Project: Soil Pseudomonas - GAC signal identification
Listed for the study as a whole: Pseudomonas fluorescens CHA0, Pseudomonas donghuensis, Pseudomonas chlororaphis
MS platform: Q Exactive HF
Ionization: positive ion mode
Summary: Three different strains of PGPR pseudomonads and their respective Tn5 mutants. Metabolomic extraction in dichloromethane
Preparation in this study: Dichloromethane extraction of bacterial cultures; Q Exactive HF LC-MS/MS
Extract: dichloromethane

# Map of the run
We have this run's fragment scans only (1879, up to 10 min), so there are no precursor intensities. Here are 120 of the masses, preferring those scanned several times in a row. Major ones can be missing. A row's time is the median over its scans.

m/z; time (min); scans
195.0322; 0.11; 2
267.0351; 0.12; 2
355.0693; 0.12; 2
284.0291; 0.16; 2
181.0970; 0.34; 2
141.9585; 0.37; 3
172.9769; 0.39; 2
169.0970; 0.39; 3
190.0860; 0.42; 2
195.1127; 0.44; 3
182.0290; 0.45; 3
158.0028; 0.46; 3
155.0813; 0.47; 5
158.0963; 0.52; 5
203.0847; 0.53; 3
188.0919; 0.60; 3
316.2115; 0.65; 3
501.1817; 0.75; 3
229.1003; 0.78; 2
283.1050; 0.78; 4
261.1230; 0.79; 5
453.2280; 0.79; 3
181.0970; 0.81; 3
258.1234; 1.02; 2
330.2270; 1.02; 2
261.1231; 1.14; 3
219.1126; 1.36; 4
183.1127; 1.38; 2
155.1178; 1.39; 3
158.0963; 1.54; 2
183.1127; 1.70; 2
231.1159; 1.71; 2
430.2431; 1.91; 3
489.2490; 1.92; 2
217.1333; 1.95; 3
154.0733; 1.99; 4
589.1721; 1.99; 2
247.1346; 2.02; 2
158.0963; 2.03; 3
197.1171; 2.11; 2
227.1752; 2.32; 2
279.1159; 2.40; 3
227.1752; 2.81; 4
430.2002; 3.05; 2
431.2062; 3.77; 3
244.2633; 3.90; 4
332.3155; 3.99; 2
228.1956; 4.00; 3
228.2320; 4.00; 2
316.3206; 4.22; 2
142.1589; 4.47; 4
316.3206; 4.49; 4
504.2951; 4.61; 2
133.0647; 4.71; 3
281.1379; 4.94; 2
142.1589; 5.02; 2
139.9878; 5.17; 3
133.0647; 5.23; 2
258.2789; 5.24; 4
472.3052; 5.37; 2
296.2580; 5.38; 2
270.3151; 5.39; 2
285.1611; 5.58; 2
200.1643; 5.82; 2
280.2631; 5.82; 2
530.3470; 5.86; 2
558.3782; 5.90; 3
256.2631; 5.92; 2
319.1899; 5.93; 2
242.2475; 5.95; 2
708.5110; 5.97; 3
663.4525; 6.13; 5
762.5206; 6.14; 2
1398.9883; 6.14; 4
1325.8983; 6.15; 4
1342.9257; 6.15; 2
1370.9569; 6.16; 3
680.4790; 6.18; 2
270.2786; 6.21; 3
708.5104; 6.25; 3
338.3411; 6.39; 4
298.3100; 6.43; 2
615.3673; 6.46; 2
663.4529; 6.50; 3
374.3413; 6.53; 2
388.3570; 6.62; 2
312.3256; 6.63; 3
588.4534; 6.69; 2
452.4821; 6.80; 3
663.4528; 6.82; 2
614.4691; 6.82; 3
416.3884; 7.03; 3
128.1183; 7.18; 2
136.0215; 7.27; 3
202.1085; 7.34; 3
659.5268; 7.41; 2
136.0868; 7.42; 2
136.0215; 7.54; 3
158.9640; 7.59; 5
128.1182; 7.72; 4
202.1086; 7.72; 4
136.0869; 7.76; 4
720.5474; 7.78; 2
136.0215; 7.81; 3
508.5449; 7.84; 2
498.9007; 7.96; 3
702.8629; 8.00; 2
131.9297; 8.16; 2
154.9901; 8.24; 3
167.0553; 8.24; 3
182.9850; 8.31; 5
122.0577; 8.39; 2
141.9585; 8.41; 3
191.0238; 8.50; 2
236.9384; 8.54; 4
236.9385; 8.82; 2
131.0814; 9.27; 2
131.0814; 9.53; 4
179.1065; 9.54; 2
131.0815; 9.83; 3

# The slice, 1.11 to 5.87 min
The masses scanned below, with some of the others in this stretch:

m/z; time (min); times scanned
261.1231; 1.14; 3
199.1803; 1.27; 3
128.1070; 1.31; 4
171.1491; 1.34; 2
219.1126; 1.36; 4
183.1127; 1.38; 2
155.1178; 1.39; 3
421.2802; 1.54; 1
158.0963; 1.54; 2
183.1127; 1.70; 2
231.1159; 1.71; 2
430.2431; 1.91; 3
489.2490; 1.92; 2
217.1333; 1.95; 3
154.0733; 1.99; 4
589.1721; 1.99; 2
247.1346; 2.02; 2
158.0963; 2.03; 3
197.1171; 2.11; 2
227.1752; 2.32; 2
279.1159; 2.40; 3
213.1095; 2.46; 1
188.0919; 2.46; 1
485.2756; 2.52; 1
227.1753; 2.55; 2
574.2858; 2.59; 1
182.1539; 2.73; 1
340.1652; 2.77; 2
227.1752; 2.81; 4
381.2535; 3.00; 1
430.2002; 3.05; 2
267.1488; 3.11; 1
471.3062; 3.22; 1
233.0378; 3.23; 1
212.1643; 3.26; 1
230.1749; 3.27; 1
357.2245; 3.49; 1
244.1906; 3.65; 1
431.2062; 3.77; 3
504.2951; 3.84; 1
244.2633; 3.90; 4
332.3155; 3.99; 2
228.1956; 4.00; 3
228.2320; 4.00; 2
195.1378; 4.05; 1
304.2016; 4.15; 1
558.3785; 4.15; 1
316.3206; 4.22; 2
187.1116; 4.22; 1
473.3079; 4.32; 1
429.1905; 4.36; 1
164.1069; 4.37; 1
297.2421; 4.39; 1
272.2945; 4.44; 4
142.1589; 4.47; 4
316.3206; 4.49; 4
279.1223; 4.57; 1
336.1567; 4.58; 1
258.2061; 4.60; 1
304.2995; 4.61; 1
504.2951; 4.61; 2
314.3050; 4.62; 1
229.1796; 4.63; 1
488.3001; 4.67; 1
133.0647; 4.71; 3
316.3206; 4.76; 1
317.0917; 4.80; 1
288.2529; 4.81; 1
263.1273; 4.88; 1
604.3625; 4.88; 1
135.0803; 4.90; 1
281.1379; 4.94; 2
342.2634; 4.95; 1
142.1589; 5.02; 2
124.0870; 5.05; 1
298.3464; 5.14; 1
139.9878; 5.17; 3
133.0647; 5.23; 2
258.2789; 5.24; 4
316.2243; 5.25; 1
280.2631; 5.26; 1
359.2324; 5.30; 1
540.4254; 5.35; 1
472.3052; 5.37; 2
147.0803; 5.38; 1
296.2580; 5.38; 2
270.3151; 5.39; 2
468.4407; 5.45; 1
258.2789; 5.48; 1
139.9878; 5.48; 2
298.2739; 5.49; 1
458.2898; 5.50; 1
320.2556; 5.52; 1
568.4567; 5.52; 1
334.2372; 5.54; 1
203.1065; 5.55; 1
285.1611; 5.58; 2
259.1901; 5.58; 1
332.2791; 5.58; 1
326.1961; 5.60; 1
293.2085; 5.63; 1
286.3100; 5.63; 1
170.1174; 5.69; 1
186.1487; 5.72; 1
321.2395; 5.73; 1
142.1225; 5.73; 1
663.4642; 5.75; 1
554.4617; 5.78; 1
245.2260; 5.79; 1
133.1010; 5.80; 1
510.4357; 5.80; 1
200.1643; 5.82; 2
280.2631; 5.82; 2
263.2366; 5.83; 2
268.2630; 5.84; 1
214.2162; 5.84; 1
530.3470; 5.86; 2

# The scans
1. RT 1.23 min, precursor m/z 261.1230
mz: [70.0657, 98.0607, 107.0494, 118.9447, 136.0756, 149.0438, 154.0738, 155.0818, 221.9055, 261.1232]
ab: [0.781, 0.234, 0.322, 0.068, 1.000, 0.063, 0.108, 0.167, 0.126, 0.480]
Level 2: cyclo(tyrosyl-prolyl) | C14H16N2O3 | [M+H]+ | O=C1C(Cc2ccc(O)cc2)N=C(O)C2CCCN12. Class: Carboxylic acids and derivatives.
Peak formulas, by exact mass:
261.1232 C14H17N2O3+ precursor
155.0818 C7H11N2O2+ from *C1N=C(O)C2CCCN2C1=O
154.0738 C7H10N2O2+•
136.0756 C8H10NO+ tyrosine immonium
107.0494 C7H7O+ hydroxybenzyl
98.0607 C5H8NO+
70.0657 C4H8N+ pyrrolinium (proline/pyrrolidine immonium)

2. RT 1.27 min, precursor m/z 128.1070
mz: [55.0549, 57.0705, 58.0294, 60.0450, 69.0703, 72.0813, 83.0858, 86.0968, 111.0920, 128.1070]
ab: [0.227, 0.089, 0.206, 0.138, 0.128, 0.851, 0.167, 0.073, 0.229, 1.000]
Ion formula C7H14NO+; adduct and structure open.
Peak formulas, by exact mass:
128.1070 C7H14NO+ precursor
86.0968 C5H12N+ (C2H2O lost)
83.0858 C6H11+ (CH3NO lost)
72.0813 C4H10N+ (C3H4O lost)
69.0703 C5H9+ (C2H5NO lost)
60.0450 C2H6NO+ (C5H8 lost)
58.0294 C2H4NO+ (C5H10 lost)
57.0705 C4H9+ (C3H5NO lost)
55.0549 C4H7+ (C3H7NO lost)

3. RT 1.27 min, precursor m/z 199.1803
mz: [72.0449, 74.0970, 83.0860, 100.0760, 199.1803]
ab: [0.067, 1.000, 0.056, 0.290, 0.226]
Likely formula C11H22N2O ([M+H]+, ion C11H23N2O+). Class: Organic carbonic acids and derivatives.
Chance of each structure for C11H22N2O [M+H]+:
3-cyclohexyl-1,1-diethylurea, CCN(CC)C(=O)NC1CCCCC1 20%
something else 80%
Peak formulas, by exact mass:
199.1803 C11H23N2O+ precursor
100.0760 C5H10NO+ (C6H13N lost)
83.0860 C6H11+
74.0970 C4H12N+
72.0449 C3H6NO+

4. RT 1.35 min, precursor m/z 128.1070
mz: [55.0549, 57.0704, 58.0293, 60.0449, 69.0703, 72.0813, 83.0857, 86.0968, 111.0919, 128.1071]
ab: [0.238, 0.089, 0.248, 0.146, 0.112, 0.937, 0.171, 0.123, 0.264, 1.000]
Ion formula C7H14NO+; adduct and structure open.
Peak formulas, by exact mass:
128.1071 C7H14NO+ precursor
86.0968 C5H12N+ (C2H2O lost)
83.0857 C6H11+ (CH3NO lost)
72.0813 C4H10N+ (C3H4O lost)
69.0703 C5H9+ (C2H5NO lost)
60.0449 C2H6NO+ (C5H8 lost)
58.0293 C2H4NO+ (C5H10 lost)
57.0704 C4H9+ (C3H5NO lost)
55.0549 C4H7+ (C3H7NO lost)

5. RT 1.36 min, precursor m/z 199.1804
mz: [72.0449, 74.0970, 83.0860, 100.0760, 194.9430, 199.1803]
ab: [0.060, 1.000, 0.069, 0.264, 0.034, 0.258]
Likely formula C11H22N2O ([M+H]+, ion C11H23N2O+). Class: Organic carbonic acids and derivatives.
Chance of each structure for C11H22N2O [M+H]+:
3-cyclohexyl-1,1-diethylurea, CCN(CC)C(=O)NC1CCCCC1 20%
something else 80%
Peak formulas, by exact mass:
199.1803 C11H23N2O+ precursor
100.0760 C5H10NO+ (C6H13N lost)
83.0860 C6H11+
74.0970 C4H12N+
72.0449 C3H6NO+

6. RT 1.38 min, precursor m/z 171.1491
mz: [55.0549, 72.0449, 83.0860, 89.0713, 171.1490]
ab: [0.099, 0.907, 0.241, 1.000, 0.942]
Likely formula C9H18N2O ([M+H]+, ion C9H19N2O+).
Chance of each structure for C9H18N2O [M+H]+:
3-Cyclohexyl-1,1-dimethylurea, CN(C)C(=O)NC1CCCCC1 28%
something else 72%
Peak formulas, by exact mass:
171.1490 C9H19N2O+ precursor
89.0713 C3H9N2O+ (C6H10 lost)
83.0860 C6H11+ (C3H8N2O lost)
72.0449 C3H6NO+ (C6H13N lost)
55.0549 C4H7+

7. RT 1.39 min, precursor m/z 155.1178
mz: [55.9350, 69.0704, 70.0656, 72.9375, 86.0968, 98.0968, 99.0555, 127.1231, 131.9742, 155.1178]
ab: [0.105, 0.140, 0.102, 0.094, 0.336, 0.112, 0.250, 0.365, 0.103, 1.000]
Ion formula C8H15N2O+; adduct and structure open.
Peak formulas, by exact mass:
155.1178 C8H15N2O+ precursor
127.1231 C7H15N2+ (CO lost)
99.0555 C4H7N2O+ (C4H8 lost)
98.0968 C6H12N+ (C2H3NO lost)
86.0968 C5H12N+ (C3H3NO lost)
70.0656 C4H8N+ (C4H7NO lost)
69.0704 C5H9+ (C3H6N2O lost)

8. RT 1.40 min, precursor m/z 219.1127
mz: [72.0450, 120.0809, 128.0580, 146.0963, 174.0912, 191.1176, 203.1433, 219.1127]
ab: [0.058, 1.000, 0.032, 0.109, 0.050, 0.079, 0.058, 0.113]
Ion formula C12H15N2O2+; adduct and structure open. Class: Carboxylic acids and derivatives.
Chance of each structure for C12H14N2O2 [M+H]+:
Cyclo(L-Phe-Ala), CC1NC(=O)C(Cc2ccccc2)NC1=O 46%
something else 54%
Peak formulas, by exact mass:
219.1127 C12H15N2O2+ precursor
191.1176 C11H15N2O+ (CO lost)
174.0912 C11H12NO+ (CH3NO lost)
146.0963 C10H12N+ (C2H3NO2 lost)
120.0809 C8H10N+ (C4H5NO2 lost)
72.0450 C3H6NO+

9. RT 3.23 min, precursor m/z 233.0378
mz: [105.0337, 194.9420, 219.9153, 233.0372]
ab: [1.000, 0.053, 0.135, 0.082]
Likely formula C11H8N2O2S ([M+H]+, ion C11H9N2O2S+).
Peak formulas, by exact mass:
233.0372 C11H9N2O2S+ precursor
105.0337 C7H5O+

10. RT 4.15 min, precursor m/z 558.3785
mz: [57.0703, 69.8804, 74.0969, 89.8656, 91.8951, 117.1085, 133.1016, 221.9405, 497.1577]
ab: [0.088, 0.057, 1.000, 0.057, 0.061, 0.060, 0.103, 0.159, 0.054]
Formula candidates: C33H52NO6+, score 0.57. Assuming C33H52NO6+: fragments: 133.1016 C10H13+, 74.0969 C4H12N+, 57.0703 C4H9+.

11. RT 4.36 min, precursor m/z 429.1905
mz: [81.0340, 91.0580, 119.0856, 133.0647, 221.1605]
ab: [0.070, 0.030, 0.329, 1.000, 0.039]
Best ion formula, uncertain: C24H29O7+.
Peak formulas, by exact mass:
133.0647 C9H9O+
119.0856 C9H11+
81.0340 C5H5O+

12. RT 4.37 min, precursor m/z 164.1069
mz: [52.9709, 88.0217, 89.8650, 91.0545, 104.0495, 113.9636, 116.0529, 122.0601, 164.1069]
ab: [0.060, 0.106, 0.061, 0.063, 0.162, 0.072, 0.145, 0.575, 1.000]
Likely formula C10H13NO ([M+H]+, ion C10H14NO+).
Chance of each structure for C10H13NO [M+H]+:
N-Propylbenzamide, CCCNC(=O)c1ccccc1 16%
N-propan-2-ylbenzamide, CC(C)NC(=O)c1ccccc1 4%
something else 80%
Peak formulas, by exact mass:
164.1069 C10H14NO+ precursor
122.0601 C7H8NO+ (C3H6 lost)
104.0495 C7H6N+ (C3H8O lost)
91.0545 C7H7+ (C3H7NO lost)

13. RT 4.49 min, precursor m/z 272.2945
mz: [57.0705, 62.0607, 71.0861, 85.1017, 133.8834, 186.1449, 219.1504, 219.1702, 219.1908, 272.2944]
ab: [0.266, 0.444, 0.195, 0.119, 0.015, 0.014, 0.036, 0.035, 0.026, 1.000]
Likely formula C17H37NO ([M+H]+, ion C17H38NO+).
Chance of each structure for C17H37NO [M+H]+:
CCCCCCCCCCCCCC(C)NCCO (in silico) 12%
2-pentadecoxyethanamine, CCCCCCCCCCCCCCCOCCN 10%
something else 78%
Peak formulas, by exact mass:
272.2944 C17H38NO+ precursor
85.1017 C6H13+
71.0861 C5H11+
62.0607 C2H8NO+
57.0705 C4H9+

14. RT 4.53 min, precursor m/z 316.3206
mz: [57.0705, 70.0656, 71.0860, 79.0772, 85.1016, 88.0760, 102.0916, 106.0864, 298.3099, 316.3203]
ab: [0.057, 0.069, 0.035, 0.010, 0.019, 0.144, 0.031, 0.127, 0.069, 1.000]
Ion formula C19H42NO2+; adduct and structure open.
Peak formulas, by exact mass:
316.3203 C19H42NO2+ precursor
298.3099 C19H40NO+ (H2O lost)
85.1016 C6H13+
71.0860 C5H11+
57.0705 C4H9+

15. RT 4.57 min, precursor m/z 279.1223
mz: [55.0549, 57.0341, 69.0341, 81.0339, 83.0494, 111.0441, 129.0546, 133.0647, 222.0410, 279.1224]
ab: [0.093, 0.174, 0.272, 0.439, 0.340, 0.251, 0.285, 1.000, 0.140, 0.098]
Ion formula C15H19O5+; adduct and structure open.
Peak formulas, by exact mass:
279.1224 C15H19O5+ precursor
133.0647 C9H9O+
129.0546 C6H9O3+
111.0441 C6H7O2+
83.0494 C5H7O+
81.0339 C5H5O+
69.0341 C4H5O+
57.0341 C3H5O+
55.0549 C4H7+

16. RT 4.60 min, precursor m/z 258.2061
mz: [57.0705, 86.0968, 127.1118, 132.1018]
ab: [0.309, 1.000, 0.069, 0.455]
[M+H]+ of Leu-C8:0 (C14H27NO3); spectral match. C(CCC)CCCC(=O)NC(CC(C)C)C(=O)O No standard was run, so an isomer is possible.
Peak formulas, by exact mass:
132.1018 C6H14NO2+
127.1118 C8H15O+
86.0968 C5H12N+
57.0705 C4H9+

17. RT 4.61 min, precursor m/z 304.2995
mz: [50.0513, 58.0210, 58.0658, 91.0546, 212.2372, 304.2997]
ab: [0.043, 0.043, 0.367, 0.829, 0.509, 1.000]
Benzododecinium, CCCCCCCCCCCC[N+](C)(C)Cc1ccccc1 or a close isomer (C21H38N, [M]+). Class: Benzene and substituted derivatives.
Peak formulas, by exact mass:
304.2997 C21H38N+ precursor
212.2372 C14H30N+ (C7H8 lost)
91.0546 C7H7+
58.0658 C3H8N+

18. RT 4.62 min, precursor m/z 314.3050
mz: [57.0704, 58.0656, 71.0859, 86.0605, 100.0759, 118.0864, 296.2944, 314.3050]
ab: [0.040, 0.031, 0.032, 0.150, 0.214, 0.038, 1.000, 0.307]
Likely formula C19H39NO2 ([M+H]+, ion C19H40NO2+).
Peak formulas, by exact mass:
314.3050 C19H40NO2+ precursor
296.2944 C19H38NO+ (H2O lost)
100.0759 C5H10NO+
86.0605 C4H8NO+
57.0704 C4H9+

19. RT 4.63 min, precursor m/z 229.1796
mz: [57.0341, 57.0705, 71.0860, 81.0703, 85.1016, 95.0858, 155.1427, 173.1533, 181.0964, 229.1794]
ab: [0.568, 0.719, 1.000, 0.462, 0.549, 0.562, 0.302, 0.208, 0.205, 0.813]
[M+H-H2O]+ of MG 10:0, C13H26O4.
Peak formulas, by exact mass:
229.1794 C13H25O3+ precursor
173.1533 C10H21O2+ (C3H4O lost)
155.1427 C10H19O+ (C3H6O2 lost)
95.0858 C7H11+
85.1016 C6H13+
81.0703 C6H9+
71.0860 C5H11+
57.0705 C4H9+
57.0341 C3H5O+

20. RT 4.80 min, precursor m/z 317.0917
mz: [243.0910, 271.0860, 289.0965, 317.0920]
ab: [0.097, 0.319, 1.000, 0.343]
Likely formula C19H12N2O3 ([M+H]+, ion C19H13N2O3+).
Chance of each structure for C19H12N2O3 [M+H]+:
1-benzoyl-9H-pyrido[3,4-b]indole-3-carboxylic acid, O=C(O)c1cc2c([nH]c3ccccc32)c(C(=O)c2ccccc2)n1 44%
O=Cc1c2[nH]c3ccc(O)cc3c2cc2[nH]c3ccc(O)cc3c12 7%
O=Cc1c2[nH]c3ccc(O)cc3c2cc2[nH]c3c(O)cccc3c12 7%
O=Cc1c2[nH]c3c(O)cccc3c2cc2[nH]c3ccc(O)cc3c12 5%
something else 37%
Peak formulas, by exact mass:
317.0920 C19H13N2O3+ precursor
289.0965 C18H13N2O2+ (CO lost)
271.0860 C18H11N2O+ (CH2O2 lost)
243.0910 C17H11N2+ (C2H2O3 lost)

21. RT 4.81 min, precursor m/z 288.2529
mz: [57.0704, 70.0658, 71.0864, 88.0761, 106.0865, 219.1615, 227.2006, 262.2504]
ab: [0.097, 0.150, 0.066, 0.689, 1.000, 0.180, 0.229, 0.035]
Level 2: Lauryl diethanolamide | C16H33NO3 | [M+H]+ | CCCCCCCCCCCC(=O)N(CCO)CCO Chain, branch and double-bond positions are not determined. (Fatty Acyls).
Peak formulas, by exact mass:
227.2006 C14H27O2+ (C2H7NO lost)
106.0865 C4H12NO2+
88.0761 C4H10NO+
71.0864 C5H11+
70.0658 C4H8N+
57.0704 C4H9+

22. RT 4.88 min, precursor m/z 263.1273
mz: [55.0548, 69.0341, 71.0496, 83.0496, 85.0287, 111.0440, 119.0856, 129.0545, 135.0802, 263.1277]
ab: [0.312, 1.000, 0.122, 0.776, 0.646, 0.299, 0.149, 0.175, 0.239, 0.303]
Ion formula C15H19O4+; adduct and structure open.
Peak formulas, by exact mass:
263.1277 C15H19O4+ precursor
135.0802 C9H11O+
129.0545 C6H9O3+
119.0856 C9H11+
111.0440 C6H7O2+
85.0287 C4H5O2+
83.0496 C5H7O+
71.0496 C4H7O+
69.0341 C4H5O+
55.0548 C4H7+

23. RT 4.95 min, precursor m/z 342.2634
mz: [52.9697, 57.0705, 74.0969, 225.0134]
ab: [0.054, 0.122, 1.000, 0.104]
Ion formula C19H36NO4+; adduct and structure open.
Peak formulas, by exact mass:
74.0969 C4H12N+
57.0705 C4H9+

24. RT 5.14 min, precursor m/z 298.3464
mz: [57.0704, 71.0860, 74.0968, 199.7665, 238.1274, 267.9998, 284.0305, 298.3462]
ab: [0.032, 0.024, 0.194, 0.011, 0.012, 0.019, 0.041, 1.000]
Ion formula C20H44N+; adduct and structure open. Class: Organonitrogen compounds.
Peak formulas, by exact mass:
298.3462 C20H44N+ precursor
74.0968 C4H12N+
71.0860 C5H11+
57.0704 C4H9+

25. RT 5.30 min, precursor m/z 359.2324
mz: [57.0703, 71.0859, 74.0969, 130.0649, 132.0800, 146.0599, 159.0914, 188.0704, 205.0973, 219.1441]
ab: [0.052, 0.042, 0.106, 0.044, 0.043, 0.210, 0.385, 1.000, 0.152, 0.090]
C21H30N2O3, seen as [M+H]+. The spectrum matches C10:0 N-Acyl Tryptophan, C(=O)(O)C(Cc1c[nH]c2ccccc12)NC(=O)CCCCCCCCC (MSI level 2).
Peak formulas, by exact mass:
205.0973 C11H13N2O2+ from *NC(Cc1c[nH]c2ccccc12)C(=O)O
188.0704 C11H10NO2+ from *C(Cc1c[nH]c2ccccc12)C(=O)O
159.0914 C10H11N2+ tryptophan immonium
146.0599 C9H8NO+
132.0800 C9H10N+ from *Cc1c[nH]c2ccccc12
130.0649 C9H8N+ indolylmethyl (quinolinium)

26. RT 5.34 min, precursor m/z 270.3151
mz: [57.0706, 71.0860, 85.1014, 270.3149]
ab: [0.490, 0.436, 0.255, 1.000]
Ion formula C18H40N+; adduct and structure open. Class: Organonitrogen compounds.
Peak formulas, by exact mass:
270.3149 C18H40N+ precursor
85.1014 C6H13+
71.0860 C5H11+
57.0706 C4H9+

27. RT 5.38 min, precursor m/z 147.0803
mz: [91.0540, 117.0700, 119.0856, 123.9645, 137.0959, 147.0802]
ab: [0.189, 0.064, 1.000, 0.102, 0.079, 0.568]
Ion formula C10H11O+; adduct and structure open. Class: Benzene and substituted derivatives.
Peak formulas, by exact mass:
147.0802 C10H11O+ precursor
119.0856 C9H11+ (CO lost)
117.0700 C9H9+ (CH2O lost)
91.0540 C7H7+ (C3H4O lost)

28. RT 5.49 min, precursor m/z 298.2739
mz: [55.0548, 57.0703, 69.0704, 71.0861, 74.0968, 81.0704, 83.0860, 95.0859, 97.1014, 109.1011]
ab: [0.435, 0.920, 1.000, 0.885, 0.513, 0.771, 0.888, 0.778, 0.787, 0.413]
Ion formula C18H36NO2+; adduct and structure open.
Peak formulas, by exact mass:
109.1011 C8H13+
97.1014 C7H13+
95.0859 C7H11+
83.0860 C6H11+
81.0704 C6H9+
74.0968 C4H12N+
71.0861 C5H11+
69.0704 C5H9+
57.0703 C4H9+
55.0548 C4H7+

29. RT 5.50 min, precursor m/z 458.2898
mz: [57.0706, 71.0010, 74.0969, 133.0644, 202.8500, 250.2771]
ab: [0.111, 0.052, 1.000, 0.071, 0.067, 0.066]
Formula candidates: C27H40NO5+, score 0.51. Assuming C27H40NO5+: assigned ions: 133.0644 C9H9O+, 74.0969 C4H12N+, 57.0706 C4H9+.

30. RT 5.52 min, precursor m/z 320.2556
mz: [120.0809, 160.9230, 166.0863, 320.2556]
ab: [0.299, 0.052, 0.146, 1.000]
Ion formula C18H35NNaO2+; adduct and structure open. Another ion of the same compound would help confirm this.
Peak formulas, by exact mass:
320.2556 C18H35NNaO2+ precursor
120.0809 C8H10N+

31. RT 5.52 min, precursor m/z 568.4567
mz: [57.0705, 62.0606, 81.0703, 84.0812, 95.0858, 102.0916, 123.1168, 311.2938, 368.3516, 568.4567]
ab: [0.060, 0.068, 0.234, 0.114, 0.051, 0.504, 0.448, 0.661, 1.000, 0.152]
Likely formula C33H61NO6 ([M+H]+, ion C33H62NO6+). Class: Fatty Acyls.
Chance of each structure for C33H61NO6 [M+H]+:
CCCCCCCCCCCCCCCCCC(=O)OCCN1C(C)(C)CC(OC(=O)CCC(=O)O)CC1(C)C (in silico) 22%
something else 78%
Peak formulas, by exact mass:
568.4567 C33H62NO6+ precursor
368.3516 C23H46NO2+
311.2938 C20H39O2+
123.1168 C9H15+
102.0916 C5H12NO+
95.0858 C7H11+
84.0812 C5H10N+
81.0703 C6H9+
62.0606 C2H8NO+
57.0705 C4H9+

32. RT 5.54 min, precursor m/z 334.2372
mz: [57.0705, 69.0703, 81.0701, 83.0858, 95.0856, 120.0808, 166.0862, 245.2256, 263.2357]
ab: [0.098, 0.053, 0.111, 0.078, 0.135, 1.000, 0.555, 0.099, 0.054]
Likely formula C20H31NO3 ([M+H]+, ion C20H32NO3+). Class: Carboxylic acids and derivatives.
Peak formulas, by exact mass:
245.2256 C18H29+ (C2H3NO3 lost)
166.0862 C9H12NO2+
120.0808 C8H10N+
95.0856 C7H11+
83.0858 C6H11+
81.0701 C6H9+
69.0703 C5H9+
57.0705 C4H9+

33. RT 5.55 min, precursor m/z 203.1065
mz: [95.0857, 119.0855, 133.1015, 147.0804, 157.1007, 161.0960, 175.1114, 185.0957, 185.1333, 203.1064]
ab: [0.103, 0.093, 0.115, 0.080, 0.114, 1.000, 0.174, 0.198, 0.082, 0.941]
Ion formula C13H15O2+; adduct and structure open.
Peak formulas, by exact mass:
203.1064 C13H15O2+ precursor
185.0957 C13H13O+ (H2O lost)
175.1114 C12H15O+ (CO lost)
161.0960 C11H13O+ (C2H2O lost)
157.1007 C12H13+ (CH2O2 lost)
147.0804 C10H11O+ (C3H4O lost)
133.1015 C10H13+ (C3H2O2 lost)
119.0855 C9H11+ (C4H4O2 lost)
95.0857 C7H11+

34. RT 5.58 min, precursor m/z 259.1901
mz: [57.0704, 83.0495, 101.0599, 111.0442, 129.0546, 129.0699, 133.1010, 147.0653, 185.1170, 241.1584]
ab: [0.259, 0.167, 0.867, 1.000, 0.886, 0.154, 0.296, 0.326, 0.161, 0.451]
[M+H]+ of C14H26O4; probably Mono(2-ethylhexyl) adipate, CCCCC(CC)COC(=O)CCCCC(=O)O or a near isomer. Class: Fatty Acyls.
Chance of each structure for C14H26O4 [M+H]+:
Mono(2-ethylhexyl) adipate, CCCCC(CC)COC(=O)CCCCC(=O)O 39%
Diisobutyl adipate, CC(C)COC(=O)CCCCC(=O)OCC(C)C 4%
something else 57%
Peak formulas, by exact mass:
185.1170 C10H17O3+ (C4H10O lost)
147.0653 C6H11O4+
133.1010 C10H13+
129.0699 C10H9+
129.0546 C6H9O3+
111.0442 C6H7O2+
101.0599 C5H9O2+
83.0495 C5H7O+
57.0704 C4H9+

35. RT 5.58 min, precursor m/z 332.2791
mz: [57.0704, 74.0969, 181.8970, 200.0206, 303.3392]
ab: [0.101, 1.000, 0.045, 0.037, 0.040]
Ion formula C18H38NO4+; adduct and structure open.
Chance of each structure for C18H37NO4 [M+H]+:
3-(diethylamino)-1-(trioxidanyl)tetradecan-6-one, CCCCCCCCC(=O)CCC(CCOOO)N(CC)CC 12%
something else 88%
Peak formulas, by exact mass:
74.0969 C4H12N+
57.0704 C4H9+

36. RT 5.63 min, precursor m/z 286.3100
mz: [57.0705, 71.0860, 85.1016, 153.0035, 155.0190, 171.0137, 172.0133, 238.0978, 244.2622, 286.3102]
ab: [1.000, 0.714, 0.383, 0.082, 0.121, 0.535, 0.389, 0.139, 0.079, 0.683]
Best ion formula, uncertain: C18H40NO+. Another ion of the same compound would help confirm this.
Peak formulas, by exact mass:
286.3102 C18H40NO+ precursor
85.1016 C6H13+
71.0860 C5H11+
57.0705 C4H9+

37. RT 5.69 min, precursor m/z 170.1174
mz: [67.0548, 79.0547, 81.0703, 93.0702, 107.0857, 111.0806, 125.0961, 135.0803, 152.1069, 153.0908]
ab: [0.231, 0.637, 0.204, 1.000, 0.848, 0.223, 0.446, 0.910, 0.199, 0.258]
Ion formula C9H16NO2+; adduct and structure open.
Peak formulas, by exact mass:
153.0908 C9H13O2+ (NH3 lost)
152.1069 C9H14NO+ (H2O lost)
135.0803 C9H11O+ (H2O + NH3 lost)
125.0961 C8H13O+ (CH3NO lost)
111.0806 C7H11O+ (C2H5NO lost)
107.0857 C8H11+ (CH5NO2 lost)
93.0702 C7H9+ (C2H7NO2 lost)
81.0703 C6H9+ (C3H7NO2 lost)
79.0547 C6H7+ (C3H9NO2 lost)
67.0548 C5H7+

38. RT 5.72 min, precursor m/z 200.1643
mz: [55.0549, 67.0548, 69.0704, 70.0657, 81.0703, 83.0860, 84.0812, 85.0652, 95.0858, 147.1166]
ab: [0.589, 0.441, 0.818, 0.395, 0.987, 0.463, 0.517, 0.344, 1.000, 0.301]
Ion formula C11H22NO2+; adduct and structure open.
Peak formulas, by exact mass:
147.1166 C11H15+ (2 H2O + NH3 lost)
95.0858 C7H11+
85.0652 C5H9O+
83.0860 C6H11+
81.0703 C6H9+
69.0704 C5H9+
67.0548 C5H7+
55.0549 C4H7+

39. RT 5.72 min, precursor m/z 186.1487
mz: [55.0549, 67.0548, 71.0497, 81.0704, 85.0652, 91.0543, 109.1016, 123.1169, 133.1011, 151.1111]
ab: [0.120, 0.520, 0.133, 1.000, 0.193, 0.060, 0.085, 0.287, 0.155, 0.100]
Ion formula C10H20NO2+; adduct and structure open.
Peak formulas, by exact mass:
151.1111 C10H15O+ (H2O + NH3 lost)
133.1011 C10H13+ (2 H2O + NH3 lost)
123.1169 C9H15+ (CH5NO2 lost)
109.1016 C8H13+ (C2H7NO2 lost)
91.0543 C7H7+
85.0652 C5H9O+
81.0704 C6H9+
71.0497 C4H7O+
67.0548 C5H7+
55.0549 C4H7+

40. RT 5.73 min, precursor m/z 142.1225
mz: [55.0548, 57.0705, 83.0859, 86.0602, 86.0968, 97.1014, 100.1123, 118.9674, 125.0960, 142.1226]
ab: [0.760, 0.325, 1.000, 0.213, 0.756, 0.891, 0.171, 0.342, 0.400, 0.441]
Ion formula C8H16NO+; adduct and structure open.
Peak formulas, by exact mass:
142.1226 C8H16NO+ precursor
125.0960 C8H13O+ (NH3 lost)
100.1123 C6H14N+ (C2H2O lost)
97.1014 C7H13+ (CH3NO lost)
86.0968 C5H12N+ (C3H4O lost)
86.0602 C4H8NO+ (C4H8 lost)
83.0859 C6H11+ (C2H5NO lost)
57.0705 C4H9+ (C4H7NO lost)
55.0548 C4H7+ (C4H9NO lost)

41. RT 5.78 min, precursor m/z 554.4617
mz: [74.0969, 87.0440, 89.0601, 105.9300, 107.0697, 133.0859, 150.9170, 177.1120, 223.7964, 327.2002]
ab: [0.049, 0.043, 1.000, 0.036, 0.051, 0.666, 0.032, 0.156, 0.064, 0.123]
Likely formula C29H60O8 ([M+NH4]+, ion C29H64NO8+).
Chance of each structure for C29H60O8 [M+NH4]+:
CCCCCCCCCCCCCCCOCCOCCOCCOCCOCCOCCOCCO 24%
CCCCCCCCCCCCCC(C)OCCOCCOCCOCCOCCOCCOCCO (in silico) 6%
something else 70%
Peak formulas, by exact mass:
107.0697 C4H11O3+
87.0440 C4H7O2+

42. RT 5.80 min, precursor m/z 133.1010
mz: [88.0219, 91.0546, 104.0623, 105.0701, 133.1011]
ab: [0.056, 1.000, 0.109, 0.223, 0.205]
Ion formula C10H13+; adduct and structure open. May be an in-source fragment.
Peak formulas, by exact mass:
133.1011 C10H13+ precursor
105.0701 C8H9+ (C2H4 lost)
104.0623 C8H8+•
91.0546 C7H7+ (C3H6 lost)

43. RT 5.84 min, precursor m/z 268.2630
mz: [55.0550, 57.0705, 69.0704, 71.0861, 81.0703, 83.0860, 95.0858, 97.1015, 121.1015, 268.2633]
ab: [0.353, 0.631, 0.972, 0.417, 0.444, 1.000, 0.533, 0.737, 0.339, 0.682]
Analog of FA 18:1 amide; mass difference -14.0157, -CH2. (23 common, 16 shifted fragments) Ion C17H34NO+, neutral C17H33NO. Suggests one CH2 fewer (demethylated form or lower homolog).
Peak formulas, by exact mass:
268.2633 C17H34NO+ precursor
121.1015 C9H13+
97.1015 C7H13+
95.0858 C7H11+
83.0860 C6H11+
81.0703 C6H9+
71.0861 C5H11+
69.0704 C5H9+
57.0705 C4H9+
55.0550 C4H7+

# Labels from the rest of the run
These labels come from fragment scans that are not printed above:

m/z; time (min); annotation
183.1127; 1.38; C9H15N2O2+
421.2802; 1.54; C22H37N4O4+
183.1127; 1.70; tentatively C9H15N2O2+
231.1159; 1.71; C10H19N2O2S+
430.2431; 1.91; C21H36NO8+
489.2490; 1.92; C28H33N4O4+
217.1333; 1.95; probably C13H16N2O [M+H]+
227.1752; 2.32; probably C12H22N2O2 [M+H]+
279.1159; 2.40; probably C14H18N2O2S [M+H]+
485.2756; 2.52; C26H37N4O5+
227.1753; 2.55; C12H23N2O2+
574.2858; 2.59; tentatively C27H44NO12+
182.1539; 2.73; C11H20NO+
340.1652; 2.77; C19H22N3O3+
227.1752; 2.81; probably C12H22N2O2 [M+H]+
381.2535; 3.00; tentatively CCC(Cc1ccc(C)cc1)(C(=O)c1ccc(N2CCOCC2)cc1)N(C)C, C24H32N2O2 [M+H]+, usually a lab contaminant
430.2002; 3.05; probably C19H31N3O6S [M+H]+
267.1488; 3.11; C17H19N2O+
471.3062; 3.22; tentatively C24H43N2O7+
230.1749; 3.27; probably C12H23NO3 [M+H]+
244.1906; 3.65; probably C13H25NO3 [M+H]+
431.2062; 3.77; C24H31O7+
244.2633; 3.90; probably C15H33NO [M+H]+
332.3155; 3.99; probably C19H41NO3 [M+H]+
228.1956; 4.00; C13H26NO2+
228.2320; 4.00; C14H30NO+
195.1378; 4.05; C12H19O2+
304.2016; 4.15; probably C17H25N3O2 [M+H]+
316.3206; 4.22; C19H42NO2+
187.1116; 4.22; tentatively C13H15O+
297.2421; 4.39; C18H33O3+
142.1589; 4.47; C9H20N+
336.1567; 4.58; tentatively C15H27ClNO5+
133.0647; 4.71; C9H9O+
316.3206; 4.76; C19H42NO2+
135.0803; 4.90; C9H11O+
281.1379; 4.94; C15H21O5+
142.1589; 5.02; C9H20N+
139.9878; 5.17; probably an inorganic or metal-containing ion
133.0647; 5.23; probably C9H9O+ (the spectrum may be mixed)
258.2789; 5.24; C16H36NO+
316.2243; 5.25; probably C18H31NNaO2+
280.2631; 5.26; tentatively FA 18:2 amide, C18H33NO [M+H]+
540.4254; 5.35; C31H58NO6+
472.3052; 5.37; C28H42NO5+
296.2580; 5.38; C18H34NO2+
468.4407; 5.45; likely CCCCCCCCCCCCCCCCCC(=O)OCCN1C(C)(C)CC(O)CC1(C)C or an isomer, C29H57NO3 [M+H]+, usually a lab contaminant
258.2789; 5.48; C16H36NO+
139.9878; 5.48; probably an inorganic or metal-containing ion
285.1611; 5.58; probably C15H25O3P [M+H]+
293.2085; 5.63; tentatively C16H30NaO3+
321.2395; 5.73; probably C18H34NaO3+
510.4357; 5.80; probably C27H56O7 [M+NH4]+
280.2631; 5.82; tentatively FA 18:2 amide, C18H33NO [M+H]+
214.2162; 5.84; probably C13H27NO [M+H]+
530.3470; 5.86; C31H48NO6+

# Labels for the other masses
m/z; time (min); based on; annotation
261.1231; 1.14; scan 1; putatively cyclo(tyrosyl-prolyl), C14H16N2O3 [M+H]+
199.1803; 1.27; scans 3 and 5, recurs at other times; probably C11H22N2O [M+H]+ (perhaps background, or a peak's tail)
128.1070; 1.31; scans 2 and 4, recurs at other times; C7H14NO+ (perhaps background, or a peak's tail)
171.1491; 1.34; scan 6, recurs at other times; probably C9H18N2O [M+H]+ (perhaps background, or a peak's tail)
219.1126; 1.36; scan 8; C12H15N2O2+
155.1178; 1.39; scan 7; C8H15N2O+
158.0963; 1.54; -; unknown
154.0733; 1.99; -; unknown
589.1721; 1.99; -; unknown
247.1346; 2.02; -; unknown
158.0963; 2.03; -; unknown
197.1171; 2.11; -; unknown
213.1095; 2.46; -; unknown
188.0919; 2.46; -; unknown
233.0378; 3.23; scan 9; probably C11H8N2O2S [M+H]+
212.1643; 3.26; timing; probably [M+H-H2O]+ of the molecule that gives 230.1749 (C12H23NO3)
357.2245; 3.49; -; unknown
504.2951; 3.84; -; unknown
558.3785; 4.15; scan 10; unknown
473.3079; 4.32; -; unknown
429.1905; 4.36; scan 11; tentatively C24H29O7+
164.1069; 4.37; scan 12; probably C10H13NO [M+H]+
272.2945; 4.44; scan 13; probably C17H37NO [M+H]+
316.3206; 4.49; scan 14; C19H42NO2+
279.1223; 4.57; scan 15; C15H19O5+
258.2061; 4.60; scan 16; putatively Leu-C8:0 or an isomer, C14H27NO3 [M+H]+
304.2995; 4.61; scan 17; Benzododecinium or an isomer, C21H38N [M]+, usually a lab contaminant
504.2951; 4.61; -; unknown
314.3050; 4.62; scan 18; probably C19H39NO2 [M+H]+
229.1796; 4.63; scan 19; MG 10:0, C13H26O4 [M+H-H2O]+
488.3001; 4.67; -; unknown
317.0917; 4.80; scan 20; probably C19H12N2O3 [M+H]+
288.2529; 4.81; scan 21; putatively Lauryl diethanolamide or an isomer, C16H33NO3 [M+H]+, usually a lab contaminant
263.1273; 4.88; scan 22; C15H19O4+
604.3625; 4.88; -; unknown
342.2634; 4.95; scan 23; C19H36NO4+
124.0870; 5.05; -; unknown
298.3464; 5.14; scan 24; C20H44N+
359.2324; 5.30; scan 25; putatively C10:0 N-Acyl Tryptophan, C21H30N2O3 [M+H]+
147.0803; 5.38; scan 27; C10H11O+
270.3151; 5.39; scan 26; C18H40N+
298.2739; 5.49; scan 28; C18H36NO2+
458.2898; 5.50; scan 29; unknown
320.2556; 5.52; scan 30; probably C18H35NNaO2+
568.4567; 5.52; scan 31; probably C33H61NO6 [M+H]+
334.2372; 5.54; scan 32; probably C20H31NO3 [M+H]+
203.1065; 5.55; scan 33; C13H15O2+
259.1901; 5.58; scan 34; likely Mono(2-ethylhexyl) adipate or an isomer, C14H26O4 [M+H]+, usually a lab contaminant
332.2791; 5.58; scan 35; C18H38NO4+
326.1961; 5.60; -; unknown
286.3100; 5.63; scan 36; tentatively C18H40NO+
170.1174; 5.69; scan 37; C9H16NO2+
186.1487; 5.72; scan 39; C10H20NO2+
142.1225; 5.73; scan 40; C8H16NO+
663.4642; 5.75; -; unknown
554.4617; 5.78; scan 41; probably C29H60O8 [M+NH4]+
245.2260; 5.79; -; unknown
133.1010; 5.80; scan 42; C10H13+
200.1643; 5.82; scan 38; C11H22NO2+
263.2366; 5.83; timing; probably [M+H-NH3]+ of the molecule that gives 280.2631 (tentatively FA 18:2 amide)
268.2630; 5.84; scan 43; C17H34NO+

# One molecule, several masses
- At 3.27 min, 2 masses probably come from one molecule, C12H23NO3: 230.1749 [M+H]+ and 212.1643 [M+H-H2O]+.
- At 5.82 min, 2 masses probably come from one molecule, tentatively FA 18:2 amide (C18H33NO): 280.2631 [M+H]+ and 263.2366 [M+H-NH3]+.